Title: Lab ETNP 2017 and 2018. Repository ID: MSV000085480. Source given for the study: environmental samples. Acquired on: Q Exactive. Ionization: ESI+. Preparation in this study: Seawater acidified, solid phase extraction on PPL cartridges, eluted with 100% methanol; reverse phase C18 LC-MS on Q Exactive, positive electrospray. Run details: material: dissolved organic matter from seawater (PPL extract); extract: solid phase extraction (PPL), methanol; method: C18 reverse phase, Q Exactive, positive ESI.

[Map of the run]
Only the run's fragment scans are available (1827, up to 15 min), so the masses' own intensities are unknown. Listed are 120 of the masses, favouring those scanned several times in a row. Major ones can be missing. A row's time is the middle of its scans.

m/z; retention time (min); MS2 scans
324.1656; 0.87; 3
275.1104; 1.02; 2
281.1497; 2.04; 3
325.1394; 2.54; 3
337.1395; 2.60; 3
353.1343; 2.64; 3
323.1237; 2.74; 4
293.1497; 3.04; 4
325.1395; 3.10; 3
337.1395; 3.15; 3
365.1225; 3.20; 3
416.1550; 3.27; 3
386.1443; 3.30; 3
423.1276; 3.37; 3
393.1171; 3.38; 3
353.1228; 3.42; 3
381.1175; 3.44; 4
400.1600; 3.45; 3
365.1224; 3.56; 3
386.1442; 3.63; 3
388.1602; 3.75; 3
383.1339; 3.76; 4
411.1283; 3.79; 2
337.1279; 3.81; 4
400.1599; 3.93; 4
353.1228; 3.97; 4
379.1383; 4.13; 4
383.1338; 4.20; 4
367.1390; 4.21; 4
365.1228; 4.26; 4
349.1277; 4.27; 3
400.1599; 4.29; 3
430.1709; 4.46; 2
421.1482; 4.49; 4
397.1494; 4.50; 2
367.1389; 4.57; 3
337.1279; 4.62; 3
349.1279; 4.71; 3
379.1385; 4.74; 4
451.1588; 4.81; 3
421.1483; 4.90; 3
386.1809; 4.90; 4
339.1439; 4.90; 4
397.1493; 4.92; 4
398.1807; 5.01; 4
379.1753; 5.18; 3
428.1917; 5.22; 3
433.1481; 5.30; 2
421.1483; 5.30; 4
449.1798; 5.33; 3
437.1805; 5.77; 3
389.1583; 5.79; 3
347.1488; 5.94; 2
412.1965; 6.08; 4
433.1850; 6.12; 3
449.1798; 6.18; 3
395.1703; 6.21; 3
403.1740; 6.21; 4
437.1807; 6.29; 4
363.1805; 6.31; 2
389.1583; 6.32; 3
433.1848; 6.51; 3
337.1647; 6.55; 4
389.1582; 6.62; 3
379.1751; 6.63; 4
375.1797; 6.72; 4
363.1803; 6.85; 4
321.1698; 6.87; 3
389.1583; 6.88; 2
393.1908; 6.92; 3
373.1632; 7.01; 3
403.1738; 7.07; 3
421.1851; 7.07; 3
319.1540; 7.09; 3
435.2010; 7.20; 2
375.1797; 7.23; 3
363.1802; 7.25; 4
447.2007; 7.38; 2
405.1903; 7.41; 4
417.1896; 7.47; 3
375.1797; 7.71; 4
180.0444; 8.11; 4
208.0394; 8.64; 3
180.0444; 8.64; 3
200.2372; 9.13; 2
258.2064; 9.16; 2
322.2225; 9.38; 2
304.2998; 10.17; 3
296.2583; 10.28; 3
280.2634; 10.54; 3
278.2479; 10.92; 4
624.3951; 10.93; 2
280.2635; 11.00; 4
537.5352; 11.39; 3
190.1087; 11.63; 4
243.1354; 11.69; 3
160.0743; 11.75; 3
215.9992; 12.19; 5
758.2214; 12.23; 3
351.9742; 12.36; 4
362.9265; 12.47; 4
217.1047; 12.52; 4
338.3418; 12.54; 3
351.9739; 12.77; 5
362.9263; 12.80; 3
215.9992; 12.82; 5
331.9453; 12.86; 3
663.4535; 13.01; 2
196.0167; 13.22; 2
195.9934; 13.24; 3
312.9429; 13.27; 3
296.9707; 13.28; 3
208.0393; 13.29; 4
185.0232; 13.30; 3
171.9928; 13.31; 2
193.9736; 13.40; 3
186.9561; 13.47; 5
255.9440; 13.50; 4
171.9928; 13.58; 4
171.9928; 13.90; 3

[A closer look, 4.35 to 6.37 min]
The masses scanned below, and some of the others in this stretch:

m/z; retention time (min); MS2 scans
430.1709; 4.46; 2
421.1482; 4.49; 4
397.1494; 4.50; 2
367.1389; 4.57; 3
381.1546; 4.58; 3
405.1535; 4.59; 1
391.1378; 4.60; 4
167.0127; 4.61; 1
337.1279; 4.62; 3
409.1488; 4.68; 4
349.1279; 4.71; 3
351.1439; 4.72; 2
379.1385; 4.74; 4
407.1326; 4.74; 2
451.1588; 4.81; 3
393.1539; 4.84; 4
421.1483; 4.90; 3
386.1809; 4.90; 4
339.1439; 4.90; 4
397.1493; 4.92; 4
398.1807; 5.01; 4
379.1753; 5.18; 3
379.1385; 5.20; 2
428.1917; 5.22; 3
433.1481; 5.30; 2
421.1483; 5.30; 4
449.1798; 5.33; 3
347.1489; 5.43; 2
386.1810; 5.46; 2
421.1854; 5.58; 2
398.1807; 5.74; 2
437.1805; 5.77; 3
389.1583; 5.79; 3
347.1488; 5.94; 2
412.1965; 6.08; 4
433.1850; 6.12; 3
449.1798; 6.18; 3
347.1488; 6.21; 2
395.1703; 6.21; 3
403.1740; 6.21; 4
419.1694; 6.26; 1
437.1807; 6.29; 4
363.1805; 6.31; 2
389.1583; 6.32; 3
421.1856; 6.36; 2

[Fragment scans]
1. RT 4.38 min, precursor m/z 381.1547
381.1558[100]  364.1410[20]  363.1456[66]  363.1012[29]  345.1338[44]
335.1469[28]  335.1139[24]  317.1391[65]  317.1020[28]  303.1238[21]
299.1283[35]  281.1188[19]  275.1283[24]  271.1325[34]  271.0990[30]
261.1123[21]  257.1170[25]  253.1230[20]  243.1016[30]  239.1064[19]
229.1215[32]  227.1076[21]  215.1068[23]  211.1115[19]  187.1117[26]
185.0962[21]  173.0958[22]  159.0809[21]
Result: Ion C19H25O8+, likely [M+H]+ of C19H24O8; structure open.
Peaks:
  159.0809: C11H11O+
  173.0958: C12H13O+
  185.0962: C13H13O+
  187.1117: C13H15O+
  211.1115: C15H15O+
  215.1068: C14H15O2+
  227.1076: C15H15O2+
  229.1215: C15H17O2+
  239.1064: C16H15O2+
  243.1016: C15H15O3+
  253.1230: C17H17O2+
  257.1170: C16H17O3+
  261.1123: C15H17O4+
  271.1325: C17H19O3+
  275.1283: C16H19O4+
  299.1283: C18H19O4+
  303.1238: C17H19O5+
  317.1020: C17H17O6+
  317.1391: C18H21O5+
  345.1338: C19H21O6+
  381.1558: precursor

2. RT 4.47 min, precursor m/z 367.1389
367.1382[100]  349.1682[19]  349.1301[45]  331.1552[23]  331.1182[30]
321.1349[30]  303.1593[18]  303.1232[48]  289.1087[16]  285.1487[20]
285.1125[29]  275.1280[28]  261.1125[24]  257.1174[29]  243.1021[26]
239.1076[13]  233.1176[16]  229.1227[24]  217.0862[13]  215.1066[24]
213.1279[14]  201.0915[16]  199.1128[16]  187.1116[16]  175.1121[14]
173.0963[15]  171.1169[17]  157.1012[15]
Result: Ion C18H23O8+, likely [M+H]+ of C18H22O8; structure open.
Peaks:
  157.1012: C12H13+
  171.1169: C13H15+
  173.0963: C12H13O+
  175.1121: C12H15O+
  187.1116: C13H15O+
  201.0915: C13H13O2+
  213.1279: C15H17O+
  215.1066: C14H15O2+
  217.0862: C13H13O3+
  229.1227: C15H17O2+
  233.1176: C14H17O3+
  239.1076: C16H15O2+
  243.1021: C15H15O3+
  257.1174: C16H17O3+
  261.1125: C15H17O4+
  275.1280: C16H19O4+
  285.1125: C17H17O4+
  303.1232: C17H19O5+
  331.1182: C18H19O6+
  367.1382: precursor

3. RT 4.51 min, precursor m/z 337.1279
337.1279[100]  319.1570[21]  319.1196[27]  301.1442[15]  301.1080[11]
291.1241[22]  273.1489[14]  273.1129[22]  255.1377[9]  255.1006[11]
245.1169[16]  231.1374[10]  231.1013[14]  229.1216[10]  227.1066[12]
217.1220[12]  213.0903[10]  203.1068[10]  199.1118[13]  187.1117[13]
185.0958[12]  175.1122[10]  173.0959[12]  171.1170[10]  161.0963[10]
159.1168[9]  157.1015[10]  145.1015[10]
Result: Ion formula C17H21O7+; adduct and structure open.
Peaks:
  145.1015: C11H13+
  157.1015: C12H13+
  159.1168: C12H15+
  161.0963: C11H13O+
  171.1170: C13H15+
  173.0959: C12H13O+
  175.1122: C12H15O+
  185.0958: C13H13O+
  187.1117: C13H15O+
  199.1118: C14H15O+
  203.1068: C13H15O2+
  213.0903: C14H13O2+
  217.1220: C14H17O2+
  227.1066: C15H15O2+
  229.1216: C15H17O2+
  231.1013: C14H15O3+
  231.1374: C15H19O2+
  245.1169: C15H17O3+
  273.1129: C16H17O4+
  301.1080: C17H17O5+
  337.1279: precursor

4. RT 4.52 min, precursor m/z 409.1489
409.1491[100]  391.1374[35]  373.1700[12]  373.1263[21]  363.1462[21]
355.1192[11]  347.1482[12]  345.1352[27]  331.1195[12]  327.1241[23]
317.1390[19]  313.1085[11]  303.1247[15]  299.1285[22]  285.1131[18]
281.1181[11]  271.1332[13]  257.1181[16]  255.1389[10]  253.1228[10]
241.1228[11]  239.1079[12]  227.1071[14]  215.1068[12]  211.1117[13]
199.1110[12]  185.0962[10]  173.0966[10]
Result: Ion formula C20H25O9+; adduct and structure open.
Peaks:
  173.0966: C12H13O+
  185.0962: C13H13O+
  199.1110: C14H15O+
  211.1117: C15H15O+
  215.1068: C14H15O2+
  227.1071: C15H15O2+
  241.1228: C16H17O2+
  253.1228: C17H17O2+
  255.1389: C17H19O2+
  257.1181: C16H17O3+
  271.1332: C17H19O3+
  281.1181: C18H17O3+
  285.1131: C17H17O4+
  299.1285: C18H19O4+
  317.1390: C18H21O5+
  347.1482: C19H23O6+
  409.1491: precursor

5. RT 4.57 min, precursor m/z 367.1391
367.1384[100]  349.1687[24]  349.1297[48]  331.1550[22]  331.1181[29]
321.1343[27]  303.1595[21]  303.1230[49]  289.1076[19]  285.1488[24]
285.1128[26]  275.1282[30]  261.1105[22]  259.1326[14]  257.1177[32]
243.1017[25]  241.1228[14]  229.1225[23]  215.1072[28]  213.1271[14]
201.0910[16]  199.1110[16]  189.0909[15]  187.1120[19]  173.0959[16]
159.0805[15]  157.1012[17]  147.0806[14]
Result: Ion C18H23O8+, likely [M+H]+ of C18H22O8; structure open.
Peaks:
  147.0806: C10H11O+
  157.1012: C12H13+
  159.0805: C11H11O+
  173.0959: C12H13O+
  187.1120: C13H15O+
  189.0909: C12H13O2+
  199.1110: C14H15O+
  201.0910: C13H13O2+
  213.1271: C15H17O+
  215.1072: C14H15O2+
  229.1225: C15H17O2+
  241.1228: C16H17O2+
  243.1017: C15H15O3+
  257.1177: C16H17O3+
  259.1326: C16H19O3+
  275.1282: C16H19O4+
  285.1128: C17H17O4+
  289.1076: C16H17O5+
  303.1230: C17H19O5+
  321.1343: C17H21O6+
  331.1181: C18H19O6+
  367.1384: precursor

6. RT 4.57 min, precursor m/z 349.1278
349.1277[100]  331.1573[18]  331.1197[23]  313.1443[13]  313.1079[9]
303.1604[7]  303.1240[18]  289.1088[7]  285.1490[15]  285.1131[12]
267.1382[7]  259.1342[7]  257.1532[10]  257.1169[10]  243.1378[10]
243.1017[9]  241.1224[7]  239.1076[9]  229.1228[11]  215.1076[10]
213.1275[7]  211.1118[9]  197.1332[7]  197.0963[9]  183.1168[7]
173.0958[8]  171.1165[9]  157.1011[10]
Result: Ion C18H21O7+, likely [M+H]+ of C18H20O7; structure open.
Peaks:
  157.1011: C12H13+
  171.1165: C13H15+
  173.0958: C12H13O+
  183.1168: C14H15+
  197.0963: C14H13O+
  197.1332: C15H17+
  211.1118: C15H15O+
  213.1275: C15H17O+
  215.1076: C14H15O2+
  229.1228: C15H17O2+
  239.1076: C16H15O2+
  241.1224: C16H17O2+
  243.1017: C15H15O3+
  243.1378: C16H19O2+
  257.1169: C16H17O3+
  285.1131: C17H17O4+
  313.1079: C18H17O5+
  349.1277: precursor

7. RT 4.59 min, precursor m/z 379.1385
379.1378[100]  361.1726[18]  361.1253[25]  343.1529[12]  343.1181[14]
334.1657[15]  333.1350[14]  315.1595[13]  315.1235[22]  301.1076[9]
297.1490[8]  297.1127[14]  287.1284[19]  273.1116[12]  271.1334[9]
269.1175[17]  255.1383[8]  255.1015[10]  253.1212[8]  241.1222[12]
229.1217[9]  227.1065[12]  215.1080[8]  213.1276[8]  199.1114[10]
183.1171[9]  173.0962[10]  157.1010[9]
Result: Ion formula C19H23O8+; adduct and structure open.
Peaks:
  157.1010: C12H13+
  173.0962: C12H13O+
  183.1171: C14H15+
  199.1114: C14H15O+
  213.1276: C15H17O+
  227.1065: C15H15O2+
  229.1217: C15H17O2+
  241.1222: C16H17O2+
  255.1015: C16H15O3+
  255.1383: C17H19O2+
  269.1175: C17H17O3+
  271.1334: C17H19O3+
  273.1116: C16H17O4+
  287.1284: C17H19O4+
  297.1127: C18H17O4+
  301.1076: C17H17O5+
  315.1235: C18H19O5+
  343.1181: C19H19O6+
  379.1378: precursor

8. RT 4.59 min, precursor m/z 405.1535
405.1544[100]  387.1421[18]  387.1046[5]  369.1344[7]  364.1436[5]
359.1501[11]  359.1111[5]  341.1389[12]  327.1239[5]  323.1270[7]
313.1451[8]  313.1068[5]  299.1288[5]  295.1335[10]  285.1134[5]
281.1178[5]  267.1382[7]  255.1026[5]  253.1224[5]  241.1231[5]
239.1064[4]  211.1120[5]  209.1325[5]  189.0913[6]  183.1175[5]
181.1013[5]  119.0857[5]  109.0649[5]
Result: Tentative composition C21H25O8+.
Peaks:
  109.0649: C7H9O+
  119.0857: C9H11+
  181.1013: C14H13+
  183.1175: C14H15+
  189.0913: C12H13O2+
  209.1325: C16H17+
  211.1120: C15H15O+
  239.1064: C16H15O2+
  241.1231: C16H17O2+
  253.1224: C17H17O2+
  255.1026: C16H15O3+
  267.1382: C18H19O2+
  281.1178: C18H17O3+
  295.1335: C19H19O3+
  299.1288: C18H19O4+
  313.1068: C18H17O5+
  323.1270: C20H19O4+
  327.1239: C19H19O5+
  341.1389: C20H21O5+
  359.1501: C20H23O6+
  369.1344: C21H21O6+
  405.1544: precursor

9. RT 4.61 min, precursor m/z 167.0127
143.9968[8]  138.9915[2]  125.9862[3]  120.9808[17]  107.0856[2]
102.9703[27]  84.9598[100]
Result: Likely inorganic or metal-containing ion.

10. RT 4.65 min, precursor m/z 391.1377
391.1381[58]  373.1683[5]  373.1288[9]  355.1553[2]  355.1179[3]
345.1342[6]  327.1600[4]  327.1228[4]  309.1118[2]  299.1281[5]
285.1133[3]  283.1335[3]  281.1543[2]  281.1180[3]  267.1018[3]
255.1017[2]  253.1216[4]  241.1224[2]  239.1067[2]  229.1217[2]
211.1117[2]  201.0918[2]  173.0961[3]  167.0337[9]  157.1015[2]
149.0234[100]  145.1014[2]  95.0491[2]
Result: Tentative composition C18H24NaO8+. This ion alone may not settle the call.
Peaks:
  149.0234: C8H5O3+
  167.0337: C8H7O4+
  299.1281: C18H19O4+
  391.1381: precursor

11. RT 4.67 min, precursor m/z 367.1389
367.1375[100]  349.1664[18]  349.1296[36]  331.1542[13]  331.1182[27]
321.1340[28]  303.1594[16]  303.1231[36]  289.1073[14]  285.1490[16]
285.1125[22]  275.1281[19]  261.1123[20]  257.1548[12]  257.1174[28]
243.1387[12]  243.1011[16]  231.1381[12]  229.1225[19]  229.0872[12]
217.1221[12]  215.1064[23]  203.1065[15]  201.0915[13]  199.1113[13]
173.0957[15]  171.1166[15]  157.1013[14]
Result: Ion C18H23O8+, likely [M+H]+ of C18H22O8; structure open.
Peaks:
  157.1013: C12H13+
  171.1166: C13H15+
  173.0957: C12H13O+
  199.1113: C14H15O+
  201.0915: C13H13O2+
  203.1065: C13H15O2+
  215.1064: C14H15O2+
  217.1221: C14H17O2+
  229.1225: C15H17O2+
  231.1381: C15H19O2+
  243.1011: C15H15O3+
  243.1387: C16H19O2+
  257.1174: C16H17O3+
  261.1123: C15H17O4+
  275.1281: C16H19O4+
  285.1125: C17H17O4+
  289.1073: C16H17O5+
  303.1231: C17H19O5+
  321.1340: C17H21O6+
  331.1182: C18H19O6+
  367.1375: precursor

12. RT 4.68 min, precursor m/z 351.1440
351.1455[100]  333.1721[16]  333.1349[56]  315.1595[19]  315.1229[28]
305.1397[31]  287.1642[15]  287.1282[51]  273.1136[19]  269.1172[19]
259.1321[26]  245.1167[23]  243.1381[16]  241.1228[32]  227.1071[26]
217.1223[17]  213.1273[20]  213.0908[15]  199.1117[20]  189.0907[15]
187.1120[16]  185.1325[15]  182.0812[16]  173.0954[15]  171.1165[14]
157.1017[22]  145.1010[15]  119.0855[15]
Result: Ion C18H23O7+, likely [M+H]+ of C18H22O7; structure open.
Peaks:
  119.0855: C9H11+
  145.1010: C11H13+
  157.1017: C12H13+
  171.1165: C13H15+
  173.0954: C12H13O+
  185.1325: C14H17+
  187.1120: C13H15O+
  189.0907: C12H13O2+
  199.1117: C14H15O+
  213.0908: C14H13O2+
  213.1273: C15H17O+
  217.1223: C14H17O2+
  227.1071: C15H15O2+
  241.1228: C16H17O2+
  243.1381: C16H19O2+
  245.1167: C15H17O3+
  259.1321: C16H19O3+
  269.1172: C17H17O3+
  287.1282: C17H19O4+
  315.1229: C18H19O5+
  351.1455: precursor

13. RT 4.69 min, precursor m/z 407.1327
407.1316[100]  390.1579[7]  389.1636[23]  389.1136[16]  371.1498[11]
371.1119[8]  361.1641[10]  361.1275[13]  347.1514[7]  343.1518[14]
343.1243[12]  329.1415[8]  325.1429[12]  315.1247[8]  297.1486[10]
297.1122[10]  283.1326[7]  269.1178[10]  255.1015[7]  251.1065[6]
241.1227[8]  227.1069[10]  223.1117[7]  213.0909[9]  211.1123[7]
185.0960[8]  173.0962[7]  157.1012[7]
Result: Probably not a sample metabolite as such: calcium adduct ion, CaC18H27N2O4S+.

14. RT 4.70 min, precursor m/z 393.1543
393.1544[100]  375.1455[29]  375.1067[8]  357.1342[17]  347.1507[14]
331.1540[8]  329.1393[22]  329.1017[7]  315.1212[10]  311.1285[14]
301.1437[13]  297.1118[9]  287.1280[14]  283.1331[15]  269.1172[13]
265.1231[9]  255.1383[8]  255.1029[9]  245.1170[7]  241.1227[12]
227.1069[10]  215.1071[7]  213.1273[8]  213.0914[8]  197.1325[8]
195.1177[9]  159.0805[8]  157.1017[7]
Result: Ion formula C20H25O8+; adduct and structure open.
Peaks:
  157.1017: C12H13+
  159.0805: C11H11O+
  195.1177: C15H15+
  197.1325: C15H17+
  213.0914: C14H13O2+
  213.1273: C15H17O+
  215.1071: C14H15O2+
  227.1069: C15H15O2+
  241.1227: C16H17O2+
  245.1170: C15H17O3+
  255.1383: C17H19O2+
  265.1231: C18H17O2+
  269.1172: C17H17O3+
  283.1331: C18H19O3+
  287.1280: C17H19O4+
  297.1118: C18H17O4+
  301.1437: C18H21O4+
  311.1285: C19H19O4+
  329.1017: C18H17O6+
  329.1393: C19H21O5+
  331.1540: C19H23O5+
  357.1342: C20H21O6+
  393.1544: precursor

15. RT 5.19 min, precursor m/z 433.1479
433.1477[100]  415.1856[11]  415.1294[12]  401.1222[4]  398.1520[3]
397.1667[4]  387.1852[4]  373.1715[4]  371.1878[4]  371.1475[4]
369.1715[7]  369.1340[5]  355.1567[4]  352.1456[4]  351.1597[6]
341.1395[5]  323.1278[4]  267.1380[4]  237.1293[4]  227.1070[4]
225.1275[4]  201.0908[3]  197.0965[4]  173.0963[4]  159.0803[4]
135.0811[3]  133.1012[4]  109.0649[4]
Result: Tentative composition C22H25O9+. This ion alone may not settle the call.
Peaks:
  109.0649: C7H9O+
  133.1012: C10H13+
  135.0811: C9H11O+
  159.0803: C11H11O+
  173.0963: C12H13O+
  197.0965: C14H13O+
  201.0908: C13H13O2+
  225.1275: C16H17O+
  227.1070: C15H15O2+
  267.1380: C18H19O2+
  323.1278: C20H19O4+
  341.1395: C20H21O5+
  369.1340: C21H21O6+
  401.1222: C21H21O8+
  433.1477: precursor

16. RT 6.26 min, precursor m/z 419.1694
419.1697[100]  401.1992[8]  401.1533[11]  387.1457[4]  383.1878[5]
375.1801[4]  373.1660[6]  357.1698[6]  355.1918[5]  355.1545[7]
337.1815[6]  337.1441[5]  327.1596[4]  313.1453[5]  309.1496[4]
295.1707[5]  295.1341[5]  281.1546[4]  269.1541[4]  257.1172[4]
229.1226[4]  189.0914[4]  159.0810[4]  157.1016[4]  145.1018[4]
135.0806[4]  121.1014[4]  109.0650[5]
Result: Tentative composition C22H27O8+.
Peaks:
  109.0650: C7H9O+
  121.1014: C9H13+
  135.0806: C9H11O+
  145.1018: C11H13+
  157.1016: C12H13+
  159.0810: C11H11O+
  189.0914: C12H13O2+
  229.1226: C15H17O2+
  257.1172: C16H17O3+
  269.1541: C18H21O2+
  281.1546: C19H21O2+
  309.1496: C20H21O3+
  327.1596: C20H23O4+
  337.1441: C21H21O4+
  355.1545: C21H23O5+
  357.1698: C21H25O5+
  375.1801: C21H27O6+
  419.1697: precursor

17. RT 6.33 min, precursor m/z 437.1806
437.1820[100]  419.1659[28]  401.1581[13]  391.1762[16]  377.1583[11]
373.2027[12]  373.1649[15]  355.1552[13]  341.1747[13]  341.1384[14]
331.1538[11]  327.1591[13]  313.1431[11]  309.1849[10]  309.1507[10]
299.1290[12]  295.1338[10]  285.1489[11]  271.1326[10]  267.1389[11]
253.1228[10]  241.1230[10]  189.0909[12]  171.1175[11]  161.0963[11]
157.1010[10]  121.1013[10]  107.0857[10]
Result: Ion C22H29O9+, likely [M+H]+ of C22H28O9; structure open.
Peaks:
  107.0857: C8H11+
  121.1013: C9H13+
  157.1010: C12H13+
  161.0963: C11H13O+
  171.1175: C13H15+
  189.0909: C12H13O2+
  241.1230: C16H17O2+
  253.1228: C17H17O2+
  267.1389: C18H19O2+
  271.1326: C17H19O3+
  285.1489: C18H21O3+
  295.1338: C19H19O3+
  313.1431: C19H21O4+
  327.1591: C20H23O4+
  331.1538: C19H23O5+
  341.1384: C20H21O5+
  341.1747: C21H25O4+
  355.1552: C21H23O5+
  373.1649: C21H25O6+
  391.1762: C21H27O7+
  437.1820: precursor
Ranked candidates for C22H28O9 [M+H]+:
  holocanthone, CC(=O)OC1C(=O)OC2CC3C(C)=CC(=O)C(O)C3(C)C3C4(O)OCC23C1C(C)C4O (26%)
  something else (74%)

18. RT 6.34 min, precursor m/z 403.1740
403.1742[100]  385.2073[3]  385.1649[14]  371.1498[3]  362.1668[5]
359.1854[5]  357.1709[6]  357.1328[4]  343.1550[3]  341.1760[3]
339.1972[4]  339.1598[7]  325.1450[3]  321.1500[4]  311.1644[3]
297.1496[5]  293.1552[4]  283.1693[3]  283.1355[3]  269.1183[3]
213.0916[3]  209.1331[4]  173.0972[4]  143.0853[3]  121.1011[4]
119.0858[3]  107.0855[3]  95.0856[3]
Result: Tentative composition C22H27O7+.
Peaks:
  95.0856: C7H11+
  107.0855: C8H11+
  119.0858: C9H11+
  121.1011: C9H13+
  143.0853: C11H11+
  209.1331: C16H17+
  213.0916: C14H13O2+
  283.1693: C19H23O2+
  297.1496: C19H21O3+
  311.1644: C20H23O3+
  339.1598: C21H23O4+
  341.1760: C21H25O4+
  343.1550: C20H23O5+
  357.1328: C20H21O6+
  357.1709: C21H25O5+
  359.1854: C21H27O5+
  371.1498: C21H23O6+
  385.1649: C22H25O6+
  403.1742: precursor

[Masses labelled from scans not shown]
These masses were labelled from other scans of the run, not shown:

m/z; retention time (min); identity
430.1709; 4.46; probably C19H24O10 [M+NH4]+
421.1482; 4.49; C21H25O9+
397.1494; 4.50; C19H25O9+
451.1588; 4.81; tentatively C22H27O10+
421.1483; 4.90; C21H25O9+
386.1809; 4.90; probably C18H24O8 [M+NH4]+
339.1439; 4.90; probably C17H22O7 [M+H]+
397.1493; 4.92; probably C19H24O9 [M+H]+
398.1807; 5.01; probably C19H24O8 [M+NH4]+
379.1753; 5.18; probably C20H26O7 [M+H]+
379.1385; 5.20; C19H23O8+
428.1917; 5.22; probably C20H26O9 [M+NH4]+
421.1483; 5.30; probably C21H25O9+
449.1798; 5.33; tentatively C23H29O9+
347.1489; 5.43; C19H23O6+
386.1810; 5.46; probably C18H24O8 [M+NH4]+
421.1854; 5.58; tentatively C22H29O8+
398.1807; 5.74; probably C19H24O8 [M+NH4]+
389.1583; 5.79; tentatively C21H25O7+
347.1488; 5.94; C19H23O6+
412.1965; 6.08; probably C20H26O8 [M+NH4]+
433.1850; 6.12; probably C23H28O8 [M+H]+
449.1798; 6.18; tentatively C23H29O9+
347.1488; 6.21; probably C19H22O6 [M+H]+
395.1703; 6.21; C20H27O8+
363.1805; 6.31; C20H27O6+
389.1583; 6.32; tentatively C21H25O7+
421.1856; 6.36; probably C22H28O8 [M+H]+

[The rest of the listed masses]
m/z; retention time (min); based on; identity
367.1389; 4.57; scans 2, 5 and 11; probably C18H22O8 [M+H]+
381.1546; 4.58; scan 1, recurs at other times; probably C19H24O8 [M+H]+ (perhaps background, or a peak's tail)
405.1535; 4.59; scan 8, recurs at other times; tentatively C21H25O8+ (perhaps background, or a peak's tail)
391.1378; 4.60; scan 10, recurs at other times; tentatively C18H24NaO8+ (perhaps background, or a peak's tail)
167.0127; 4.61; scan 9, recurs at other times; probably an inorganic or metal-containing ion (perhaps background, or a peak's tail)
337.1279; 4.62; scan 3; C17H21O7+
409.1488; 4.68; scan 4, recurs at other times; C20H25O9+ (perhaps background, or a peak's tail)
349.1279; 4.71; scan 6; probably C18H20O7 [M+H]+
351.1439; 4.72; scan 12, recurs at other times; probably C18H22O7 [M+H]+ (perhaps background, or a peak's tail)
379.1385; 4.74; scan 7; C19H23O8+
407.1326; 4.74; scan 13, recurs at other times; probably a calcium adduct ion (perhaps background, or a peak's tail)
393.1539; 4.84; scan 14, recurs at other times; C20H25O8+ (perhaps background, or a peak's tail)
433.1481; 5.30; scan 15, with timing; tentatively C22H25O9+, though it may just be [M+Na]+ of the molecule that gives 428.1917 (C20H26O9)
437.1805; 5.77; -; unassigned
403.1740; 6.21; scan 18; tentatively C22H27O7+
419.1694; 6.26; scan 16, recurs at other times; tentatively C22H27O8+ (perhaps background, or a peak's tail)
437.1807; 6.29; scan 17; probably C22H28O9 [M+H]+